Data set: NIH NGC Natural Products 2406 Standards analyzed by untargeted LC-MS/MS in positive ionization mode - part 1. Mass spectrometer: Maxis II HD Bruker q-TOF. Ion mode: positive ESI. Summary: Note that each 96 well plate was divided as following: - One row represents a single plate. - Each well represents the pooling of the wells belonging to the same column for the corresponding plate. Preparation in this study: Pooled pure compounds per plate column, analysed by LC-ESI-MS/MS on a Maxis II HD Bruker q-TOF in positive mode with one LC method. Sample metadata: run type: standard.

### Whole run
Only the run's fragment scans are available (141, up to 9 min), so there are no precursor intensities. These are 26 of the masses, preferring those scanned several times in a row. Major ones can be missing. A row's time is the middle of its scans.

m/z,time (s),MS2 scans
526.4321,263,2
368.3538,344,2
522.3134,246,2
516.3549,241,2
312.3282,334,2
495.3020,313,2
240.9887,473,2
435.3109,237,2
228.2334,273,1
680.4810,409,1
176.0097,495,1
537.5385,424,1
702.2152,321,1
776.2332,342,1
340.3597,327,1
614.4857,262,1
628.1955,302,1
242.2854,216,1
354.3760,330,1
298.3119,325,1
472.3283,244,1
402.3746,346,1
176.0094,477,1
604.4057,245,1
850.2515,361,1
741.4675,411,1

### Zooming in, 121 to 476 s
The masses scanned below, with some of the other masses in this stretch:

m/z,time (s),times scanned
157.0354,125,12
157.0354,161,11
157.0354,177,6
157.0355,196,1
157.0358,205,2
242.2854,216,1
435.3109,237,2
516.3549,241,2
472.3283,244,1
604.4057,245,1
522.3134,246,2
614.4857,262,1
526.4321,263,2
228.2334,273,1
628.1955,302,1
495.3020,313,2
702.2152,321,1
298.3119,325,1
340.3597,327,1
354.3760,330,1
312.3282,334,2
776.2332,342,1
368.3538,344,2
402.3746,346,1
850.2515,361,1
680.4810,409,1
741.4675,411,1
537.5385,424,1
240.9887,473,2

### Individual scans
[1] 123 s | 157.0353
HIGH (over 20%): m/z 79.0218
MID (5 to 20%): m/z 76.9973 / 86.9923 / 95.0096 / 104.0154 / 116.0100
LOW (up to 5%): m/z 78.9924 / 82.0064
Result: Ion formula C4H13O2S2+; adduct and structure open. A better scan would help confirm this. Estimated probability 0.95.
Peak formulas, by exact mass:
  79.0218 C2H7OS+ loss of C2H6OS

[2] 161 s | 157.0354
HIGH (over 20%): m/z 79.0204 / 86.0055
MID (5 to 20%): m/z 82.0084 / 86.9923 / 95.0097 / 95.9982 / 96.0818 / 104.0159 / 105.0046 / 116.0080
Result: Ion formula C4H13O2S2+; adduct and structure open. A better scan would help confirm this. Estimated probability 0.95.
Peak formulas, by exact mass:
  79.0204 C2H7OS+ loss of C2H6OS

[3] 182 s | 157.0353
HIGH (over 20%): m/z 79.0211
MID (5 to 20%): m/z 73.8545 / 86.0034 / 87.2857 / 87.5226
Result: Ion formula C4H13O2S2+; adduct and structure open. A better scan would help confirm this. Estimated probability 0.95.
Peak formulas, by exact mass:
  79.0211 C2H7OS+ loss of C2H6OS

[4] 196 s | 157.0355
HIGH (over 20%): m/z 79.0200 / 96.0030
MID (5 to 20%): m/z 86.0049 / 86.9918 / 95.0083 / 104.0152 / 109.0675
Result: Ion formula C4H13O2S2+; adduct and structure open. A better scan would help confirm this. Estimated probability 0.92.
Peak formulas, by exact mass:
  79.0200 C2H7OS+ loss of C2H6OS

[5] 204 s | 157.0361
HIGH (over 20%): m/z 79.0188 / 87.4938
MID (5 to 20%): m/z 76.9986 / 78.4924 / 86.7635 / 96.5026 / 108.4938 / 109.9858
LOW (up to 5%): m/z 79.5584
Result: Ion formula probably C4H13O2S2+. A better scan would help confirm this. Some main peaks are unassigned, so the spectrum may be mixed.

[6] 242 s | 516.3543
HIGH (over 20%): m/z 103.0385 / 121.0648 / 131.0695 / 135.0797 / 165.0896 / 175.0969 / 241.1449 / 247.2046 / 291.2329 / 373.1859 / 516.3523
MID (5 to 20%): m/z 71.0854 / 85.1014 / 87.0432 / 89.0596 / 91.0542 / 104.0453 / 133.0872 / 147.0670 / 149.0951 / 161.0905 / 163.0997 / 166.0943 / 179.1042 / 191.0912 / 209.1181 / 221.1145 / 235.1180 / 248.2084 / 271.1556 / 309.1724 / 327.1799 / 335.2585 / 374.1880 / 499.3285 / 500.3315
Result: Tentatively CCCCCCCCCc1ccc(OCCOCCOCCOCCOCCOCC(=O)O)cc1 or a related isomer (C27H46O8, [M+NH4]+). Estimated probability 0.52.
Structure candidates for C27H46O8 [M+NH4]+, most likely first:
  0.42 CCCCCCCCCc1ccc(OCCOCCOCCOCCOCCOCC(=O)O)cc1
  0.08 CCC(C)CCC(CC)c1ccc(OCCOCCOCCOCCOCCOCC(=O)O)cc1
  0.50 something else
Peak formulas, by exact mass:
  71.0854 C5H11+
  85.1014 C6H13+
  87.0432 C4H7O2+
  91.0542 C7H7+
  103.0385 C4H7O3+
  121.0648 C8H9O+
  131.0695 C6H11O3+
  135.0797 C9H11O+
  147.0670 C6H11O4+
  149.0951 C10H13O+
  165.0896 C10H13O2+
  175.0969 C8H15O4+
  191.0912 C8H15O5+
  209.1181 C12H17O3+
  235.1180 C10H19O6+
  241.1449 C13H21O4+
  247.2046 C17H27O+
  271.1556 C14H23O5+
  291.2329 C19H31O2+
  327.1799 C17H27O6+
  335.2585 C21H35O3+
  373.1859 C18H29O8+
  499.3285 C27H47O8+ loss of NH3
  516.3523 C27H50NO8+ precursor

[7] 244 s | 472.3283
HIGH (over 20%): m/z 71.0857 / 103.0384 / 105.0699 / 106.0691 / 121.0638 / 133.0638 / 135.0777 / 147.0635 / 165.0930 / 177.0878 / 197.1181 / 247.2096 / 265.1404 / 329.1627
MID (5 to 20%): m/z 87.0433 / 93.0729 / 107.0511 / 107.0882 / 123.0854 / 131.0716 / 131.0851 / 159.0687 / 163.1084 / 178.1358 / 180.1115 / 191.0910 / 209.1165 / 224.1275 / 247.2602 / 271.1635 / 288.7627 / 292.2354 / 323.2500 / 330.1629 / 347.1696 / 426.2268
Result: Tentatively CCCCCCCCCc1ccc(OCCOCCOCCOCCOCC(=O)O)cc1 or a related isomer (C25H42O7, [M+NH4]+). A better scan would help confirm this. Estimated probability 0.51.
Structure candidates for C25H42O7 [M+NH4]+, most likely first:
  0.17 CCCCCCCCCc1ccc(OCCOCCOCCOCCOCC(=O)O)cc1
  0.08 CCC(C)CCC(CC)c1ccc(OCCOCCOCCOCCOCC(=O)O)cc1
  0.04 CCCCCCC(C)(C)c1ccc(OCCOCCOCCOCCOCC(=O)O)cc1 (in silico)
  0.71 something else
Peak formulas, by exact mass:
  71.0857 C5H11+
  87.0433 C4H7O2+
  103.0384 C4H7O3+
  105.0699 C8H9+
  121.0638 C8H9O+
  131.0716 C6H11O3+
  131.0851 C10H11+
  133.0638 C9H9O+
  147.0635 C6H11O4+
  165.0930 C10H13O2+
  191.0910 C8H15O5+
  197.1181 C11H17O3+
  209.1165 C12H17O3+
  224.1275 C12H18NO3+
  329.1627 C16H25O7+

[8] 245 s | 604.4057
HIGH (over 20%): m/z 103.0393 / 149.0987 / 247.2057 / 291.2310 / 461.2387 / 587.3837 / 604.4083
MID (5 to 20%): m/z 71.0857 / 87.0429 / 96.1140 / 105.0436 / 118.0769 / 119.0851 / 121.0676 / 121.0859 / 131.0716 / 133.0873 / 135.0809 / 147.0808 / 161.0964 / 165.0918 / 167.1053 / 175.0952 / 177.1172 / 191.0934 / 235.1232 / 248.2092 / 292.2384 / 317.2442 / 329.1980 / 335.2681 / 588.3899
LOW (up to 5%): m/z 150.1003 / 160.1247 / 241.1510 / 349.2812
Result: Ion formula probably C31H58NO10+. A better scan would help confirm this. Estimated probability 0.80.
Peak formulas, by exact mass:
  71.0857 C5H11+
  87.0429 C4H7O2+
  103.0393 C4H7O3+
  119.0851 C9H11+
  121.0859 C5H13O3+
  131.0716 C6H11O3+
  133.0873 C6H13O3+
  135.0809 C9H11O+
  147.0808 C10H11O+
  161.0964 C11H13O+
  165.0918 C10H13O2+
  167.1053 C10H15O2+
  175.0952 C8H15O4+
  247.2057 C17H27O+
  291.2310 C19H31O2+
  317.2442 C21H33O2+
  329.1980 C17H29O6+
  461.2387 C22H37O10+
  587.3837 C31H55O10+ loss of NH3
  604.4083 C31H58NO10+ precursor

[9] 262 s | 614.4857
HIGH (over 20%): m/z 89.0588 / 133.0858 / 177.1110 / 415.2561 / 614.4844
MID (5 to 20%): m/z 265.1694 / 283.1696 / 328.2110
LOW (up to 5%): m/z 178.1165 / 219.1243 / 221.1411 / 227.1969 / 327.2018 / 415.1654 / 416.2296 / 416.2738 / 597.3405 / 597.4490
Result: Ion C31H68NO10+, likely [M+NH4]+ of C31H64O10; structure open. Estimated probability 0.82.
Structure candidates for C31H64O10 [M+NH4]+, most likely first:
  0.05 CCCCCCCCCCCCCOCCOCCOCCOCCOCCOCCOCCOCCOCCO
  0.05 CCCCCCCC(CCCCC)OCCOCCOCCOCCOCCOCCOCCOCCOCCO
  0.03 CCCCCCCCCCCC(C)OCCOCCOCCOCCOCCOCCOCCOCCOCCO (in silico)
  0.87 something else
Peak formulas, by exact mass:
  89.0588 C4H9O2+
  133.0858 C6H13O3+
  177.1110 C8H17O4+
  219.1243 C10H19O5+
  283.1696 C19H23O2+
  328.2110 C17H30NO5+
  415.2561 C18H39O10+
  614.4844 C31H68NO10+ precursor

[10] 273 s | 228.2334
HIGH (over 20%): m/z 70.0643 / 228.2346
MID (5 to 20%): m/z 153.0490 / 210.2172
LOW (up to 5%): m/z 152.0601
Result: Ion formula probably C14H30NO+. Estimated probability 0.72.
Peak formulas, by exact mass:
  70.0643 C4H8N+
  228.2346 C14H30NO+ precursor

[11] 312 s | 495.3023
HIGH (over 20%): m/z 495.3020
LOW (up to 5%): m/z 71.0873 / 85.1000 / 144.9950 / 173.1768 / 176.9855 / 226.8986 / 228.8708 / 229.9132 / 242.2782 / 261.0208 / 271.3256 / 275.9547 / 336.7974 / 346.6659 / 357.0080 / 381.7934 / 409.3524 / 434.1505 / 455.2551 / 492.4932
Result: Ion formula C29H45NaO3P+; adduct and structure open. This ion alone may not settle the call.

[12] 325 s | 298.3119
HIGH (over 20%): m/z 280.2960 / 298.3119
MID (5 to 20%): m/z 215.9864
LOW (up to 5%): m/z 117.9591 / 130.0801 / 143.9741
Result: Ion formula probably C19H40NO+.

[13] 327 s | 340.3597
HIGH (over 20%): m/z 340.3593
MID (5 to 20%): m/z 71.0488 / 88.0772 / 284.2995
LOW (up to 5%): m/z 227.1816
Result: Ion C22H46NO+, likely [M+H]+ of C22H45NO; structure open. Estimated probability 0.71.
Structure candidates for C22H45NO [M+H]+, most likely first:
  0.30 N-octadecylbutanamide, CCCCCCCCCCCCCCCCCCNC(=O)CCC
  0.17 N-butyloctadecanamide, CCCCCCCCCCCCCCCCCC(=O)NCCCC
  0.53 something else
Peak formulas, by exact mass:
  71.0488 C4H7O+
  88.0772 C4H10NO+
  340.3593 C22H46NO+ precursor

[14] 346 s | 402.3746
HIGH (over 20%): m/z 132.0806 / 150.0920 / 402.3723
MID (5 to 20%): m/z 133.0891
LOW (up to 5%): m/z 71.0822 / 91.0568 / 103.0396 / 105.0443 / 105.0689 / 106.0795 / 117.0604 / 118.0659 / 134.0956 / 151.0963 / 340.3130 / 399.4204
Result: Ion formula probably C27H48NO+. A better scan would help confirm this. Estimated probability 0.72.
Structure candidates for C27H47NO [M+H]+, most likely first:
  0.11 N-octadecyl-3-phenylpropanamide, CCCCCCCCCCCCCCCCCCNC(=O)CCc1ccccc1
  0.07 CCCCCCCCCCCCCCCCCCNC(=O)c1ccc(CC)cc1 (in silico)
  0.82 something else
Peak formulas, by exact mass:
  132.0806 C9H10N+
  150.0920 C9H12NO+
  402.3723 C27H48NO+ precursor

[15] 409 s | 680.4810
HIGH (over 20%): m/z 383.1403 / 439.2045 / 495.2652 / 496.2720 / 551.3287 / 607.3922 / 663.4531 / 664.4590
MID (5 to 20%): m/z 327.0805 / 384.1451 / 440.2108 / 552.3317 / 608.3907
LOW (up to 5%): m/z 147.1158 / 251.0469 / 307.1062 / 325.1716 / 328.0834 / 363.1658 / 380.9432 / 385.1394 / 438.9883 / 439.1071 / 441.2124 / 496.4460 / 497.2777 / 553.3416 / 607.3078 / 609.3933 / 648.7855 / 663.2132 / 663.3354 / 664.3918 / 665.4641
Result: [M+NH4]+ of C42H63O4P, probably Tris(2,4-di-tert-butylphenyl)phosphate, CC(C)(C)c1ccc(OP(=O)(Oc2ccc(C(C)(C)C)cc2C(C)(C)C)Oc2ccc(C(C)(C)C)cc2C(C)(C)C)c(C(C)(C)C)c1. Estimated probability 0.85. Class: Organic phosphoric acids and derivatives.
Structure candidates for C42H63O4P [M+NH4]+, most likely first:
  0.85 Tris(2,4-di-tert-butylphenyl)phosphate, CC(C)(C)c1ccc(OP(=O)(Oc2ccc(C(C)(C)C)cc2C(C)(C)C)Oc2ccc(C(C)(C)C)cc2C(C)(C)C)c(C(C)(C)C)c1
  0.15 something else
Peak formulas, by exact mass:
  147.1158 C11H15+
  383.1403 C22H24O4P+
  439.2045 C26H32O4P+
  495.2652 C30H40O4P+
  551.3287 C34H48O4P+
  607.3922 C38H56O4P+ loss of C4H11N
  608.3907 C37H55NO4P+ loss of C5H12
  663.4531 C42H64O4P+ loss of NH3

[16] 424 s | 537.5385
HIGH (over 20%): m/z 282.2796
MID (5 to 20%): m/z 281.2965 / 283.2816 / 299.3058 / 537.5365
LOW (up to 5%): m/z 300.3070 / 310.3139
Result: Tentatively N-[2-(hexadecanoylamino)ethyl]hexadecanamide, CCCCCCCCCCCCCCCC(=O)NCCNC(=O)CCCCCCCCCCCCCCC or a related isomer (C34H68N2O2, [M+H]+). Estimated probability 0.51. Class: Fatty Acyls.
Structure candidates for C34H68N2O2 [M+H]+, most likely first:
  0.40 N-[2-(hexadecanoylamino)ethyl]hexadecanamide, CCCCCCCCCCCCCCCC(=O)NCCNC(=O)CCCCCCCCCCCCCCC
  0.60 something else
Peak formulas, by exact mass:
  281.2965 C18H37N2+
  282.2796 C18H36NO+
  299.3058 C18H39N2O+
  537.5365 C34H69N2O2+ precursor

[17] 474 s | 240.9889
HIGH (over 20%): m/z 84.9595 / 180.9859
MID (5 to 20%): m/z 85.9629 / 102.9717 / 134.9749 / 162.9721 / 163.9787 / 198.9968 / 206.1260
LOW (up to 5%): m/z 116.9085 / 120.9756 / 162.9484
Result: Reads as inorganic or metal-containing ion. Estimated probability 0.80.

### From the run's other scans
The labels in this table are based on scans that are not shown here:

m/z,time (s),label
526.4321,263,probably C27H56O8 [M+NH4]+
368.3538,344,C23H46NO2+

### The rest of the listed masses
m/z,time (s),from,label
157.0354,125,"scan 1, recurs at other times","probably C4H13O2S2+ (perhaps background, or a peak's tail)"
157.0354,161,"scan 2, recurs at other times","probably C4H13O2S2+ (perhaps background, or a peak's tail)"
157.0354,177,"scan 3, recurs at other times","probably C4H13O2S2+ (perhaps background, or a peak's tail)"
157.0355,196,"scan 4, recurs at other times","probably C4H13O2S2+ (perhaps background, or a peak's tail)"
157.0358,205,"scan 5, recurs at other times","tentatively C4H13O2S2+ (the spectrum may be mixed) (perhaps background, or a peak's tail)"
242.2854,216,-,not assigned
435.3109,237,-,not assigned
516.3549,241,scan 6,"tentatively CCCCCCCCCc1ccc(OCCOCCOCCOCCOCCOCC(=O)O)cc1 or an isomer, C27H46O8 [M+NH4]+, usually a lab contaminant"
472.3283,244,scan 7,"tentatively CCCCCCCCCc1ccc(OCCOCCOCCOCCOCC(=O)O)cc1 or an isomer, C25H42O7 [M+NH4]+, usually a lab contaminant"
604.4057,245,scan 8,tentatively C31H58NO10+
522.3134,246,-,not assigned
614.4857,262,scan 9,probably C31H64O10 [M+NH4]+
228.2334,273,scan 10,tentatively C14H30NO+
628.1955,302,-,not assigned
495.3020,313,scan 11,probably C29H45NaO3P+
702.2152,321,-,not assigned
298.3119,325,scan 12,tentatively C19H40NO+
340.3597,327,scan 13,probably C22H45NO [M+H]+
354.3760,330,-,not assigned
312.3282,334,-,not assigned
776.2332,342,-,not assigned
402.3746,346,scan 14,tentatively C27H48NO+
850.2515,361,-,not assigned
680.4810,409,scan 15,"likely Tris(2,4-di-tert-butylphenyl)phosphate, C42H63O4P [M+NH4]+, usually a lab contaminant"
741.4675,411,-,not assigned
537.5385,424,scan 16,"tentatively N-[2-(hexadecanoylamino)ethyl]hexadecanamide or an isomer, C34H68N2O2 [M+H]+, usually a lab contaminant"
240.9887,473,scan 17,probably an inorganic or metal-containing ion